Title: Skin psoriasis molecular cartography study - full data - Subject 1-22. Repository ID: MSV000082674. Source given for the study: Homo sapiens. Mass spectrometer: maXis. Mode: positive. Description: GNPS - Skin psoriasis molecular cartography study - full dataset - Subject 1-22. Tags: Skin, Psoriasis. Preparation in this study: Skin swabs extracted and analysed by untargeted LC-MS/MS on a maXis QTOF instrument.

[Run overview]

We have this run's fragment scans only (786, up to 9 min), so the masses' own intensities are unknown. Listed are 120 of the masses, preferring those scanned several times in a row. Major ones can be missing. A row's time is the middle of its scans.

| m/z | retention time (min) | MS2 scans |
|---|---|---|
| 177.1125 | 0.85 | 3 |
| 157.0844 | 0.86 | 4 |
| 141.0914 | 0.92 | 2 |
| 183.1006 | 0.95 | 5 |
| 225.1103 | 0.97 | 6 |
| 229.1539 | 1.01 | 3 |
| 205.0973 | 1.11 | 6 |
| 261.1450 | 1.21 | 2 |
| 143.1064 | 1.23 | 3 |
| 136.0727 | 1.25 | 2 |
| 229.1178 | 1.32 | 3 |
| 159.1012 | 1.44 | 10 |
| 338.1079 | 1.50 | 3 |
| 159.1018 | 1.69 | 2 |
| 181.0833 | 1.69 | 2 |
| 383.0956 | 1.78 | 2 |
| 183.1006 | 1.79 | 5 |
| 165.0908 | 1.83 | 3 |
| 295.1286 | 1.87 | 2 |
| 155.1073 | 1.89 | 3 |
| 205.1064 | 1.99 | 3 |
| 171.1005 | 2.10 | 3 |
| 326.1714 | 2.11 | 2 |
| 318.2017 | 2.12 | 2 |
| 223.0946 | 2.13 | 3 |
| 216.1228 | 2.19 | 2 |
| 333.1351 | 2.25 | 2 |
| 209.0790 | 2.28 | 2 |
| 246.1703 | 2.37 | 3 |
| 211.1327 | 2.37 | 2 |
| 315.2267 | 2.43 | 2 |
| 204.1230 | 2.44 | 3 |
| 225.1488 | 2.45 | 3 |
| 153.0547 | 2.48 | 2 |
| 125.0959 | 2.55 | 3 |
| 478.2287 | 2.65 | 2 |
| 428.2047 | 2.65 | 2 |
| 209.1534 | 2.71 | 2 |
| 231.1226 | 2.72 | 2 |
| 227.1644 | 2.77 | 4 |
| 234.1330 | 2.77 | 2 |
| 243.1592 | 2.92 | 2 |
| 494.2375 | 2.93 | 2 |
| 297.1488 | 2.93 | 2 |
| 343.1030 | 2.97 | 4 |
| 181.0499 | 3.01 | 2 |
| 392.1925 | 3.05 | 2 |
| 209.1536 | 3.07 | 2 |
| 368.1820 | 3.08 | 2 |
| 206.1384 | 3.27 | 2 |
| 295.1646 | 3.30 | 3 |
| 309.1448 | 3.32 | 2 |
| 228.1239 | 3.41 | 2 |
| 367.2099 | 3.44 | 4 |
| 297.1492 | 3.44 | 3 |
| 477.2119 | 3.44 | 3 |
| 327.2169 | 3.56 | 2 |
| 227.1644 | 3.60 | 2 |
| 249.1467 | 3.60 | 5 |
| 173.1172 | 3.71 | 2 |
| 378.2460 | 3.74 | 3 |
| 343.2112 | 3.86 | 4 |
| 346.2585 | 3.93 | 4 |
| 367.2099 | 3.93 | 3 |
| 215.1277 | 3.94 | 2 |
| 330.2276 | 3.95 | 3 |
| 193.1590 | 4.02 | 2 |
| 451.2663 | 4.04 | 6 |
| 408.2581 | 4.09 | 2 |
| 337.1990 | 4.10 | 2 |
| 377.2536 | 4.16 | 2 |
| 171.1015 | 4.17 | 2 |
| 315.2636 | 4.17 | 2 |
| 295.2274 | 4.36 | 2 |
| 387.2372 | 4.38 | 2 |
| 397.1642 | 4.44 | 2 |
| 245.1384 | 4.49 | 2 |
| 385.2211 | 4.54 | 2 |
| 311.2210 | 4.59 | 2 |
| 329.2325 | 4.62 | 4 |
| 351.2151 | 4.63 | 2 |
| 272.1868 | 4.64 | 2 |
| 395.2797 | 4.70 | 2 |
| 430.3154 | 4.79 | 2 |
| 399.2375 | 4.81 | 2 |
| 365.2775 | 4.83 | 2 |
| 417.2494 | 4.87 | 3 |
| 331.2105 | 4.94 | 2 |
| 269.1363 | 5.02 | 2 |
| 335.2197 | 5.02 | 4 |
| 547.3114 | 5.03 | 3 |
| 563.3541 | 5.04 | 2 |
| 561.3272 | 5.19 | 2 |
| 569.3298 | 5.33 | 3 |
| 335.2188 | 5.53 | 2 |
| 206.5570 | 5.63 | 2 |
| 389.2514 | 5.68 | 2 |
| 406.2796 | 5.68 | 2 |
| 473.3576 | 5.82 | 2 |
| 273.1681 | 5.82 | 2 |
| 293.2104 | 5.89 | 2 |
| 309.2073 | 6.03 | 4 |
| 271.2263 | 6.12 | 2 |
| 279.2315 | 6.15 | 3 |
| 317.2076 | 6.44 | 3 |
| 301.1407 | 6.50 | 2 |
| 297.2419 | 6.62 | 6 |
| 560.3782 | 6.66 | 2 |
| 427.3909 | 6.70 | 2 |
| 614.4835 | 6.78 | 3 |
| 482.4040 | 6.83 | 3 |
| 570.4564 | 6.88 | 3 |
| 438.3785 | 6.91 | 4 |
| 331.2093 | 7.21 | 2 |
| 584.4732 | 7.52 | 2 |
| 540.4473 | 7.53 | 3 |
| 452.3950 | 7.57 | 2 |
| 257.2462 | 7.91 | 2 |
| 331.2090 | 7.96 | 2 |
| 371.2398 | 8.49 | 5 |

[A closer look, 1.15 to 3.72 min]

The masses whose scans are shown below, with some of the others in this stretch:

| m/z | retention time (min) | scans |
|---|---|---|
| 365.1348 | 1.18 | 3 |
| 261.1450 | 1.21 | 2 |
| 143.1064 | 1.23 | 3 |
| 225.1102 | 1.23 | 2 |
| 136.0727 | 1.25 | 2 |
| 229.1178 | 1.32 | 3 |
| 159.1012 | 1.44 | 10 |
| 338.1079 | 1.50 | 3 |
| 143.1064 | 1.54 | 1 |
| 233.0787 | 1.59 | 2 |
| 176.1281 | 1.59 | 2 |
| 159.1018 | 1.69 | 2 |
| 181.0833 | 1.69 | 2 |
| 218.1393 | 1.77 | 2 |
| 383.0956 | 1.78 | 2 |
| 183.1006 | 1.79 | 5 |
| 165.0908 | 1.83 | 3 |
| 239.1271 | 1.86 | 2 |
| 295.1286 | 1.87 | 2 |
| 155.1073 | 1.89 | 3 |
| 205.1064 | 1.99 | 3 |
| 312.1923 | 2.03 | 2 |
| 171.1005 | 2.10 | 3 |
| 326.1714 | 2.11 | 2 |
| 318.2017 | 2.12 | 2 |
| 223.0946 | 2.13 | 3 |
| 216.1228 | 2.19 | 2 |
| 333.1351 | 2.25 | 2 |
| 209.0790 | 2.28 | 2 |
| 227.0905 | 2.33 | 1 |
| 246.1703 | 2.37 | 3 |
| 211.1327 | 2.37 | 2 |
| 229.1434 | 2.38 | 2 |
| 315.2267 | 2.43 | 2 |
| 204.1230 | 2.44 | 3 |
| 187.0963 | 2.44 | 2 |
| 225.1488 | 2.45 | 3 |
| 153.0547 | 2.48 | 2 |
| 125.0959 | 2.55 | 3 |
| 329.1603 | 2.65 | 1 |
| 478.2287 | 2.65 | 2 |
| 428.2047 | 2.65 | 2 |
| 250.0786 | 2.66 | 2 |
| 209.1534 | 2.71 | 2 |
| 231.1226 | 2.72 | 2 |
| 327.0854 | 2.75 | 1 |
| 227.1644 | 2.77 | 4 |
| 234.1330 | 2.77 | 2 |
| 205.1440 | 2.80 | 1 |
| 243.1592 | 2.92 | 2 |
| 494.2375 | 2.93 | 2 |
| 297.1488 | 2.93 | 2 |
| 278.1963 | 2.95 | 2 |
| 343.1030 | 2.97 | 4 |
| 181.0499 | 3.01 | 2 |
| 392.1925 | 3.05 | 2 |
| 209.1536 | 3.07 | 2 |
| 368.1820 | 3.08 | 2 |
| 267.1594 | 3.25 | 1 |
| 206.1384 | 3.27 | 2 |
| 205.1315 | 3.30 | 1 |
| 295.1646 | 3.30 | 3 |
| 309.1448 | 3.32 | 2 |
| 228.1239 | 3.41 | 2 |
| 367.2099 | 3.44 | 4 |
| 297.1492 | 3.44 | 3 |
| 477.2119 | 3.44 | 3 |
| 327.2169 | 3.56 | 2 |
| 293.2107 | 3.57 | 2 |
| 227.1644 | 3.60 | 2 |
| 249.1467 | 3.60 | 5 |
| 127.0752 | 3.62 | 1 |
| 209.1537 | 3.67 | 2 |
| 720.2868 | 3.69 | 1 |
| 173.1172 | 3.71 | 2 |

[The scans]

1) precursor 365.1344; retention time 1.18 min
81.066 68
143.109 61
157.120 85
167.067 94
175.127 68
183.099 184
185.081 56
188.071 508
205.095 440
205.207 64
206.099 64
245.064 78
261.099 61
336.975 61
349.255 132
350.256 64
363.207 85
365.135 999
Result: Best ion formula, uncertain: C20H22NaO5+. This ion alone may not settle the call.

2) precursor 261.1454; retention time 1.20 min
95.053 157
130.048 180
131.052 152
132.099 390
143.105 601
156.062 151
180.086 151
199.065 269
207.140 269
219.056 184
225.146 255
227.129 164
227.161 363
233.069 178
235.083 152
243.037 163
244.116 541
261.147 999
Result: Unknown.

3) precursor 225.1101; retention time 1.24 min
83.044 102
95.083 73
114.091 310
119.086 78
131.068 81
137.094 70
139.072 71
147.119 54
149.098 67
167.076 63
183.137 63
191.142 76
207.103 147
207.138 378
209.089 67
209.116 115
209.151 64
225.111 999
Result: Best ion formula, uncertain: C12H17O4+. This spectrum alone may not be enough to confirm it.

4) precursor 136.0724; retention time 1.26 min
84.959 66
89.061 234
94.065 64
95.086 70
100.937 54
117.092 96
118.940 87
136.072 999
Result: Best ion formula, uncertain: C6H11NNaO+. A better scan would help confirm this.

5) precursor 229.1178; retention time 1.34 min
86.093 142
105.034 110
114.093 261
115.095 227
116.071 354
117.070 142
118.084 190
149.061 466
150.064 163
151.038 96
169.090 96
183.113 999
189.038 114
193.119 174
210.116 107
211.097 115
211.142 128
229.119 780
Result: C10H17N2O4+; most likely C10H16N2O4 as [M+H]+. No structure assigned.

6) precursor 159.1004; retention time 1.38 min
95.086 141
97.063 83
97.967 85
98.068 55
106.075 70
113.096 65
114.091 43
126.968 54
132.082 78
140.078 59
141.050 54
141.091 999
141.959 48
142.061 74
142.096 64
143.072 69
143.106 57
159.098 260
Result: C8H15O3+; most likely C8H14O3 as [M+H]+. No structure assigned. (p = 0.74).
Fragment ions: m/z 141.091 C8H13O2+ (loss of H2O) | m/z 113.096 C7H13O+ (loss of CH2O2) | m/z 95.086 C7H11+ (loss of CH2O2 + H2O)

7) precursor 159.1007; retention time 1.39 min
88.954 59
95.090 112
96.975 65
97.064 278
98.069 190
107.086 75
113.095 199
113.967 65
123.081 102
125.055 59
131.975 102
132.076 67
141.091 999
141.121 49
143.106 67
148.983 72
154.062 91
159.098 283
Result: C8H15O3+; most likely C8H14O3 as [M+H]+. No structure assigned. A better scan would help confirm this. (p = 0.80).
Fragment ions: m/z 141.091 C8H13O2+ (loss of H2O) | m/z 123.081 C8H11O+ (loss of 2 H2O) | m/z 113.095 C7H13O+ (loss of CH2O2) | m/z 97.064 C6H9O+ (loss of C2H6O2)

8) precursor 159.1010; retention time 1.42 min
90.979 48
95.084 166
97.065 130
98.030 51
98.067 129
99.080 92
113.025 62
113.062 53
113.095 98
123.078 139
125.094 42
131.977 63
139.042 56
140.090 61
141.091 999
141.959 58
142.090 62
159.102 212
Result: C8H15O3+; most likely C8H14O3 as [M+H]+. No structure assigned. A better scan would help confirm this. (p = 0.91).
Fragment ions: m/z 159.102 C8H15O3+ precursor | m/z 141.091 C8H13O2+ (loss of H2O) | m/z 113.095 C7H13O+ (loss of CH2O2) | m/z 99.080 C6H11O+ (loss of C2H4O2) | m/z 97.065 C6H9O+ (loss of C2H6O2) | m/z 95.084 C7H11+ (loss of CH2O2 + H2O)

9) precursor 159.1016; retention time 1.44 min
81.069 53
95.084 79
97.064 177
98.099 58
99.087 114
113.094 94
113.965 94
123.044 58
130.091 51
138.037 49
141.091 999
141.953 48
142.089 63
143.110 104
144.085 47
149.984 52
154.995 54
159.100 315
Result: C8H15O3+; most likely C8H14O3 as [M+H]+. No structure assigned. A better scan would help confirm this. (p = 0.91).
Fragment ions: m/z 159.100 C8H15O3+ precursor | m/z 141.091 C8H13O2+ (loss of H2O) | m/z 97.064 C6H9O+ (loss of C2H6O2) | m/z 81.069 C6H9+ (loss of C2H6O3)

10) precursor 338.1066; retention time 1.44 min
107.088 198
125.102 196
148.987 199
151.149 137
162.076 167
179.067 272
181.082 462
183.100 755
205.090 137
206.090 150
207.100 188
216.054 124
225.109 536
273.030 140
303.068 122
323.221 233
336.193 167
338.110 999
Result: Mass differences fit H2O + NH3 to 303.068, C6H8O6 to 162.076.

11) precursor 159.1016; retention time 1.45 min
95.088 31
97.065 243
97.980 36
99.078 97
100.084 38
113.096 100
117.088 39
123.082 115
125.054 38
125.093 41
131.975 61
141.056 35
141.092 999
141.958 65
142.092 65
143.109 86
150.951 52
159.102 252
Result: C8H15O3+; most likely C8H14O3 as [M+H]+. No structure assigned. A better scan would help confirm this. (p = 0.87).
Candidates for C8H14O3 [M+H]+, with the chance of each: 7-keto-n-caprylic acid, CC(=O)CCCCCC(=O)O 0.11 | Mollisilactone, CC(C)CC1CC(O)C(=O)O1 0.03 | not listed 0.86
Fragment ions: m/z 159.102 C8H15O3+ precursor | m/z 141.092 C8H13O2+ (loss of H2O) | m/z 113.096 C7H13O+ (loss of CH2O2) | m/z 97.065 C6H9O+ (loss of C2H6O2)

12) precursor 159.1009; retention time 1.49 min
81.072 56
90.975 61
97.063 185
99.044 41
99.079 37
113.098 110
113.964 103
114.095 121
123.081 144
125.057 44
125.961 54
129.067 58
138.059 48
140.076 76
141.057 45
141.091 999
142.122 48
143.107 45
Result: C8H15O3+; most likely C8H14O3 as [M+H]+. No structure assigned. A better scan would help confirm this. (p = 0.85).
Fragment ions: m/z 141.091 C8H13O2+ (loss of H2O) | m/z 123.081 C8H11O+ (loss of 2 H2O) | m/z 99.044 C5H7O2+ (loss of C3H8O) | m/z 97.063 C6H9O+ (loss of C2H6O2)

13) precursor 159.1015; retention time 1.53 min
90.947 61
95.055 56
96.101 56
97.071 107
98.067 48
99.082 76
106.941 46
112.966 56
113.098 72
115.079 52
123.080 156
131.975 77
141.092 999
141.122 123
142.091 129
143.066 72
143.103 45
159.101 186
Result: C8H15O3+; most likely C8H14O3 as [M+H]+. No structure assigned. (p = 0.89).
Candidates for C8H14O3 [M+H]+, with the chance of each: 7-keto-n-caprylic acid, CC(=O)CCCCCC(=O)O 0.10 | 3-ethyl-3-hydroxy-4,4-dimethyloxolan-2-one, CCC1(O)C(=O)OCC1(C)C 0.07 | 3,4-diethyl-4-hydroxyoxolan-2-one, CCC1C(=O)OCC1(O)CC 0.06 | 5-butyl-3-hydroxyoxolan-2-one, CCCCC1CC(O)C(=O)O1 0.04 | not listed 0.73
Fragment ions: m/z 159.101 C8H15O3+ precursor | m/z 141.092 C8H13O2+ (loss of H2O) | m/z 123.080 C8H11O+ (loss of 2 H2O)

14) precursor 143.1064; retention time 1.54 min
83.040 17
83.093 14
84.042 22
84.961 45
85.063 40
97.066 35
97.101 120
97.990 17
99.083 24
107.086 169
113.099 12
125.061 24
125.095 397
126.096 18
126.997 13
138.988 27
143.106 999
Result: C8H15O2+; most likely C8H14O2 as [M+H]+. No structure assigned. A better scan would help confirm this. (p = 0.93).
Candidates for C8H14O2 [M+H]+, with the chance of each: gamma-Octanolactone, CCCCC1CCC(=O)O1 0.19 | CCCC1CCCC(=O)O1 0.07 | not listed 0.74
Fragment ions: m/z 143.106 C8H15O2+ precursor | m/z 125.095 C8H13O+ (loss of H2O) | m/z 107.086 C8H11+ (loss of 2 H2O) | m/z 97.101 C7H13+ (loss of CH2O2) | m/z 97.066 C6H9O+ (loss of C2H6O)

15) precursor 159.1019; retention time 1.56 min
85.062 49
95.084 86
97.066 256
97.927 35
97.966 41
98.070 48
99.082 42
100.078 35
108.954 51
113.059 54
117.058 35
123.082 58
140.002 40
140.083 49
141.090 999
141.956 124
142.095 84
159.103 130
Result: C8H15O3+; most likely C8H14O3 as [M+H]+. No structure assigned. A better scan would help confirm this. (p = 0.72).
Fragment ions: m/z 159.103 C8H15O3+ precursor | m/z 141.090 C8H13O2+ (loss of H2O) | m/z 113.059 C6H9O2+ (loss of C2H6O)

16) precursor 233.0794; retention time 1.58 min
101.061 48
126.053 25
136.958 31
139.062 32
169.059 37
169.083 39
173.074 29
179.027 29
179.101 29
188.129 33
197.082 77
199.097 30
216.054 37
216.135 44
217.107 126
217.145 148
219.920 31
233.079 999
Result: Mass differences fit NH3 to 216.054. Fragments with one fitting formula: 101.061 C5H9O2+.

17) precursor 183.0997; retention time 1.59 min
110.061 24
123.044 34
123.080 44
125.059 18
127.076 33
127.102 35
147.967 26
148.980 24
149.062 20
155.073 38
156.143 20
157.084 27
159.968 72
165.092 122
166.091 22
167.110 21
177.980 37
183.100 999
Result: Best ion formula, uncertain: C6H11N6O+. A better scan would help confirm this.

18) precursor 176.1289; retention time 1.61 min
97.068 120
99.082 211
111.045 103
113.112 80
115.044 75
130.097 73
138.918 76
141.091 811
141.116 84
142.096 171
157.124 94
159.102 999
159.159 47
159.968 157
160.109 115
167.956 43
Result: C8H18NO3+; most likely C8H14O3 as [M+NH4]+. No structure assigned. A better scan would help confirm this. (p = 0.76).
Fragment ions: m/z 159.102 C8H15O3+ (loss of NH3) | m/z 141.091 C8H13O2+ (loss of H2O + NH3) | m/z 99.082 C6H11O+ (loss of C2H7NO2)

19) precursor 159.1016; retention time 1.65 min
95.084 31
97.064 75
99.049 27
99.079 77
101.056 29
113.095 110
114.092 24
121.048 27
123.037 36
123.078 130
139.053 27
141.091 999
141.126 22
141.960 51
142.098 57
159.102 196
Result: C8H15O3+; most likely C8H14O3 as [M+H]+. No structure assigned. A better scan would help confirm this. (p = 0.91).
Fragment ions: m/z 159.102 C8H15O3+ precursor | m/z 141.091 C8H13O2+ (loss of H2O) | m/z 113.095 C7H13O+ (loss of CH2O2) | m/z 97.064 C6H9O+ (loss of C2H6O2)

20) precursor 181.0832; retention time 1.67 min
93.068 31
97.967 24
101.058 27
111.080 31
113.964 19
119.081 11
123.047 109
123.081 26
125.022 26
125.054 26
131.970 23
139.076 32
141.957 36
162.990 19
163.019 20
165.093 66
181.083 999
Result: Elutes with scan 19, and the two masses fit one molecule, C8H14O3, as [M+H]+ there and [M+Na]+ here. From this scan alone: Mass differences fit C4H8 to 125.022. Fragments with one fitting formula: 119.081 C4H11N2O2+.

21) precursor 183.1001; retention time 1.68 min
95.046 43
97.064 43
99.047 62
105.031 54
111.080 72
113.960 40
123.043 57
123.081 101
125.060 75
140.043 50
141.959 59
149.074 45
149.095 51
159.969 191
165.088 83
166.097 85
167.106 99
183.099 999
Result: Best ion formula, uncertain: C6H11N6O+.

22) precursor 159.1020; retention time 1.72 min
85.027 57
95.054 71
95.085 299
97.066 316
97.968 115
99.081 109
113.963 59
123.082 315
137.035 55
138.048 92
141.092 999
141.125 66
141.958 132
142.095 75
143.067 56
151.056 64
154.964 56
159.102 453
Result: Ion formula C8H15O3+; adduct and structure open. A better scan would help confirm this.

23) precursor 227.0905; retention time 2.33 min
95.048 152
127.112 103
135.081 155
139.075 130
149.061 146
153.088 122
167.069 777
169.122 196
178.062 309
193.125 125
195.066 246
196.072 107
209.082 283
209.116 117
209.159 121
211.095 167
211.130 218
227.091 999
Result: Ion formula C11H15O5+; adduct and structure open. (p = 0.98).
Fragment ions: m/z 227.091 C11H15O5+ precursor | m/z 196.072 C10H12O4+• | m/z 195.066 C10H11O4+ (loss of CH4O) | m/z 178.062 C10H10O3+• | m/z 167.069 C9H11O3+ (loss of C2H4O2) | m/z 139.075 C8H11O2+ (loss of C3H4O3) | m/z 135.081 C9H11O+ (loss of C2H4O4) | m/z 127.112 C8H15O+ (loss of C3O4)

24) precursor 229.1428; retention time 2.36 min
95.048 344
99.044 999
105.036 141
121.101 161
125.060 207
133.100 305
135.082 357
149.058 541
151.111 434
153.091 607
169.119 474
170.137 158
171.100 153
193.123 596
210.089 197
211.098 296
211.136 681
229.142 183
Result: C12H21O4+; most likely C12H20O4 as [M+H]+. No structure assigned. (p = 0.93).
Fragment ions: m/z 229.142 C12H21O4+ precursor | m/z 193.123 C12H17O2+ (loss of 2 H2O) | m/z 171.100 C9H15O3+ (loss of C3H6O) | m/z 153.091 C9H13O2+ (loss of C3H8O2) | m/z 151.111 C10H15O+ (loss of C2H6O3) | m/z 133.100 C10H13+ | m/z 125.060 C7H9O2+ (loss of C5H12O2) | m/z 121.101 C9H13+ (loss of C3H8O4) | m/z 99.044 C5H7O2+ (loss of C7H14O2) | m/z 95.048 C6H7O+ (loss of C6H14O3)

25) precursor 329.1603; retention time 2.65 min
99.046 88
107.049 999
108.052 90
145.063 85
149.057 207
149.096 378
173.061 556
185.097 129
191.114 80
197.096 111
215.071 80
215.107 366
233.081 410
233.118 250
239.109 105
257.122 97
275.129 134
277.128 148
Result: C16H25O7+; most likely C16H24O7 as [M+H]+. No structure assigned. (p = 0.96).
Candidates for C16H24O7 [M+H]+, with the chance of each: Rhododendrin, CC(CCc1ccc(O)cc1)OC1OC(CO)C(O)C(O)C1O 0.24 | CC(O)CCc1ccc(OC2OC(CO)C(O)C(O)C2O)cc1 0.03 | not listed 0.73
Fragment ions: m/z 277.128 C12H21O7+ (loss of C4H4) | m/z 275.129 C16H19O4+ (loss of 3 H2O) | m/z 233.118 C14H17O3+ | m/z 233.081 C13H13O4+ | m/z 215.107 C14H15O2+ | m/z 215.071 C13H11O3+ | m/z 197.096 C14H13O+ | m/z 185.097 C13H13O+ | m/z 149.096 C10H13O+ (loss of C6H12O6) | m/z 107.049 C7H7O+

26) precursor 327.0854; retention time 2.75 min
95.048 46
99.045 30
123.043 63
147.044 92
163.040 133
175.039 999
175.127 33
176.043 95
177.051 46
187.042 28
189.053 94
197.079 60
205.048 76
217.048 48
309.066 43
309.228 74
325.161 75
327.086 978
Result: Ion formula C18H15O6+; adduct and structure open. (p = 1.00).
Fragment ions: m/z 327.086 C18H15O6+ precursor | m/z 217.048 C12H9O4+ (loss of C6H6O2) | m/z 205.048 C11H9O4+ (loss of C7H6O2) | m/z 189.053 C11H9O3+ (loss of C7H6O3) | m/z 175.039 C10H7O3+ (loss of C8H8O3) | m/z 163.040 C9H7O3+ (loss of C9H8O3) | m/z 147.044 C9H7O2+ (loss of C9H8O4) | m/z 123.043 C7H7O2+ | m/z 95.048 C6H7O+

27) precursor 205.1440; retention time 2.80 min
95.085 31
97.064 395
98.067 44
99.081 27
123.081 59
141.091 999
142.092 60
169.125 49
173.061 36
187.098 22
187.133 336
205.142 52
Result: C10H21O4+; most likely C10H20O4 as [M+H]+. No structure assigned. (p = 0.93).
Fragment ions: m/z 205.142 C10H21O4+ precursor | m/z 187.133 C10H19O3+ (loss of H2O) | m/z 141.091 C8H13O2+ | m/z 123.081 C8H11O+ | m/z 97.064 C6H9O+

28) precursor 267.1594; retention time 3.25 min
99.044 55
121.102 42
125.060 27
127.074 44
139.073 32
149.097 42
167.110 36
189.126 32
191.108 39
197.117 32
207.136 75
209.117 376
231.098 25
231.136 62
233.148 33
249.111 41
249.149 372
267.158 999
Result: Ion formula C15H23O4+; adduct and structure open. (p = 1.00).
Fragment ions: m/z 267.158 C15H23O4+ precursor | m/z 249.149 C15H21O3+ (loss of H2O) | m/z 209.117 C12H17O3+ (loss of C3H6O) | m/z 207.136 C13H19O2+ (loss of C2H4O2) | m/z 197.117 C11H17O3+ (loss of C4H6O) | m/z 191.108 C12H15O2+ (loss of C3H8O2) | m/z 189.126 C13H17O+ (loss of C2H6O3) | m/z 149.097 C10H13O+ (loss of C5H10O3) | m/z 127.074 C7H11O2+ (loss of C8H12O2) | m/z 125.060 C7H9O2+ (loss of C8H14O2) | m/z 99.044 C5H7O2+ (loss of C10H16O2)

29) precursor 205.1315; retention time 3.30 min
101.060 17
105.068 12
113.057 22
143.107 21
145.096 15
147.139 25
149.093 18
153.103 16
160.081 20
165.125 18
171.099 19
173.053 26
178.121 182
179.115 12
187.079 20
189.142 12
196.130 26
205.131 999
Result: C10H18N2NaO+; most likely C10H18N2O as [M+Na]+. No structure assigned. This ion alone may not settle the call. (p = 0.92).
Fragment ions: m/z 205.131 C10H18N2NaO+ precursor | m/z 179.115 C8H16N2NaO+ (loss of C2H2) | m/z 178.121 C9H17NNaO+ (loss of HCN) | m/z 165.125 C9H18NaO+ (loss of CN2) | m/z 153.103 C8H13N2O+ (loss of C2H5Na) | m/z 149.093 C8H14NaO+ (loss of C2H4N2)

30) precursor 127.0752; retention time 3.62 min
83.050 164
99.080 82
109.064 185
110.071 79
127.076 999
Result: C7H11O2+; most likely C7H10O2 as [M+H]+. No structure assigned. (p = 0.91).
Candidates for C7H10O2 [M+H]+, with the chance of each: 2-[2-(2-oxoethyl)cyclopropyl]acetaldehyde, O=CCC1CC1CC=O 0.15 | 5-oxohept-6-enal, C=CC(=O)CCCC=O 0.08 | 4-ethylcyclopentane-1,3-dione, CCC1CC(=O)CC1=O 0.07 | not listed 0.70
Fragment ions: m/z 127.076 C7H11O2+ precursor | m/z 109.064 C7H9O+ (loss of H2O) | m/z 99.080 C6H11O+ (loss of CO) | m/z 83.050 C5H7O+ (loss of C2H4O)

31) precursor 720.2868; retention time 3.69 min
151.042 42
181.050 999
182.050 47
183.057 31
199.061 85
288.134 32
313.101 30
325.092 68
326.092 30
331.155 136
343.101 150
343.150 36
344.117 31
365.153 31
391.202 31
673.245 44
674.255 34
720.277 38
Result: C35H46NO15+; most likely C35H42O15 as [M+NH4]+. No structure assigned. (p = 0.94). Class: Tannins.
Candidates for C35H42O15 [M+NH4]+, with the chance of each: COc1cc(C2Oc3c(OC)cc(CCCO)cc3C2COC2OC(COC(=O)c3cc(OC)c(O)c(OC)c3)C(O)C(O)C2O)ccc1O (in silico) 0.15 | COc1cc(C2Oc3c(OC)cc(CCCO)cc3C2CO)ccc1OC1OC(COC(=O)c2cc(OC)c(O)c(OC)c2)C(O)C(O)C1O (in silico) 0.06 | not listed 0.79
Fragment ions: m/z 673.245 C34H41O14+ (loss of CH5NO) | m/z 343.101 C15H19O9+ | m/z 331.155 C19H23O5+ | m/z 325.092 C15H17O8+ | m/z 199.061 C9H11O5+ | m/z 181.050 C9H9O4+

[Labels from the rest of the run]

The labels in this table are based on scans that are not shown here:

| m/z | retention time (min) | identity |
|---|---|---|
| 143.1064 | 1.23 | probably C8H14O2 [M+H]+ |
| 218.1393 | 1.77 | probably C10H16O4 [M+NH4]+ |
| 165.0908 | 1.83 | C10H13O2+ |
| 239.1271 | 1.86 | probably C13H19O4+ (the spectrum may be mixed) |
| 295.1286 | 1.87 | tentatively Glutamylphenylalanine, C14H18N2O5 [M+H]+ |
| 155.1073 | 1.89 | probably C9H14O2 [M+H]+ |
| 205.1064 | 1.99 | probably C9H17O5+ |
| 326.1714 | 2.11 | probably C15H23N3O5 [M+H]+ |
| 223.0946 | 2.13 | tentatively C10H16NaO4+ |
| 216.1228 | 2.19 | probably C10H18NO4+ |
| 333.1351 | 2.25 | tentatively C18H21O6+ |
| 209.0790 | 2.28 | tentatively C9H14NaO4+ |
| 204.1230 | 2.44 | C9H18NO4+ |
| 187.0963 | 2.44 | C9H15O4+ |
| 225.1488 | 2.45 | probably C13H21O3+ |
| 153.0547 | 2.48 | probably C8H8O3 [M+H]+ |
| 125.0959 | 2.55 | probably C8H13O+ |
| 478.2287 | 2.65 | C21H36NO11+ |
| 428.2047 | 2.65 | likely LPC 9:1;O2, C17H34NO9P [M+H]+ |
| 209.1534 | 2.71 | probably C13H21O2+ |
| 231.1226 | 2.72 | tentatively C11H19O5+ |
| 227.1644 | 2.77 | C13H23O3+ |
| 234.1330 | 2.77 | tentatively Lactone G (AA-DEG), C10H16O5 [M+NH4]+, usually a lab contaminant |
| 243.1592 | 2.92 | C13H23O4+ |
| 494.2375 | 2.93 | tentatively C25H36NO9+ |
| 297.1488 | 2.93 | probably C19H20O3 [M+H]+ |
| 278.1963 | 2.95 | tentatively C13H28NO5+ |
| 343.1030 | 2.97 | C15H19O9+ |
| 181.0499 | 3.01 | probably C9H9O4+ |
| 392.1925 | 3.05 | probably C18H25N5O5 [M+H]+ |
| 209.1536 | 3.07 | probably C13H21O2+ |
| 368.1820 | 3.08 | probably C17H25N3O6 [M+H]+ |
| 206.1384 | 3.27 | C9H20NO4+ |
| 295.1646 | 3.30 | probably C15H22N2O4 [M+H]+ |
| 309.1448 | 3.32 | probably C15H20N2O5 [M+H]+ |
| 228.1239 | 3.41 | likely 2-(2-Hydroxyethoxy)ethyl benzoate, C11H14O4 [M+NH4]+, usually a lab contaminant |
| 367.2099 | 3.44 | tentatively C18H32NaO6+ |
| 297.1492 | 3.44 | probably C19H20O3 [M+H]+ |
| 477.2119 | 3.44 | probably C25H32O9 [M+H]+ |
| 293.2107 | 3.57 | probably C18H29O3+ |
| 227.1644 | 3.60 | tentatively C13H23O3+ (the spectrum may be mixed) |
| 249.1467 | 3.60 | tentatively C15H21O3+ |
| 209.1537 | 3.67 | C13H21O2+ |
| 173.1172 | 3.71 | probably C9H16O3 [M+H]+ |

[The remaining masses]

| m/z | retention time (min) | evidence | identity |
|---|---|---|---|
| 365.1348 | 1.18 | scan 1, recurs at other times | tentatively C20H22NaO5+ (perhaps background, or a peak's tail) |
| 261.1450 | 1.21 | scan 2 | unknown |
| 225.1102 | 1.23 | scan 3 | tentatively C12H17O4+ |
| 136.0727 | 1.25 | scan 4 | tentatively C6H11NNaO+ |
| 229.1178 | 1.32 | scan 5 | probably C10H16N2O4 [M+H]+ |
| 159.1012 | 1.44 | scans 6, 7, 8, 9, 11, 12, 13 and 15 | probably C8H14O3 [M+H]+ |
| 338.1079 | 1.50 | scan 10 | unknown |
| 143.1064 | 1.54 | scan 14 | probably C8H14O2 [M+H]+ |
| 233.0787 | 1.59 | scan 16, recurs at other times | unknown (perhaps background, or a peak's tail) |
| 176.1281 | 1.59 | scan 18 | probably C8H14O3 [M+NH4]+ |
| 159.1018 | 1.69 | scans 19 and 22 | probably C8H14O3 [M+H]+ |
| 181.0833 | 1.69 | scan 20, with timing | probably [M+Na]+ of the molecule that gives 159.1018 (C8H14O3) |
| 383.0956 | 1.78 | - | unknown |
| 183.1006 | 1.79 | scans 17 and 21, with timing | tentatively C6H11N6O+, though it may just be [M+H-H2O]+ of the molecule that gives 218.1393 (C10H16O4) |
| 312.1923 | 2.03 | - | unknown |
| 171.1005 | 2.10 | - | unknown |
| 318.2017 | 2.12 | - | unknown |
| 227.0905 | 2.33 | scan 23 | C11H15O5+ |
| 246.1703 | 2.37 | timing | probably [M+NH4]+ of the molecule that gives 229.1434 (C12H20O4) |
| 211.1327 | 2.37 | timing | probably [M+H-H2O]+ of the molecule that gives 229.1434 (C12H20O4) |
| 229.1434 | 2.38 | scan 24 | probably C12H20O4 [M+H]+ |
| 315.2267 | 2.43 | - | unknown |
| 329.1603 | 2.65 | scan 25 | probably C16H24O7 [M+H]+ |
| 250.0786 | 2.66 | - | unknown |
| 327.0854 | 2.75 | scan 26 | C18H15O6+ |
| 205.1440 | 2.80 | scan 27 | probably C10H20O4 [M+H]+ |
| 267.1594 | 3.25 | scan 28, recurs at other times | C15H23O4+ (perhaps background, or a peak's tail) |
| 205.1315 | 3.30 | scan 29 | probably C10H18N2O [M+Na]+ |
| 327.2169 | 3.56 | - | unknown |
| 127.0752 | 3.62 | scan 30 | probably C7H10O2 [M+H]+ |
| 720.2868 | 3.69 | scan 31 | probably C35H42O15 [M+NH4]+ |

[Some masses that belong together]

- At 1.69 min, 2 masses probably come from one molecule, C8H14O3: 159.1018 [M+H]+ and 181.0833 [M+Na]+.
- At 2.38 min, 3 masses probably come from one molecule, C12H20O4: 229.1434 [M+H]+, 246.1703 [M+NH4]+ and 211.1327 [M+H-H2O]+.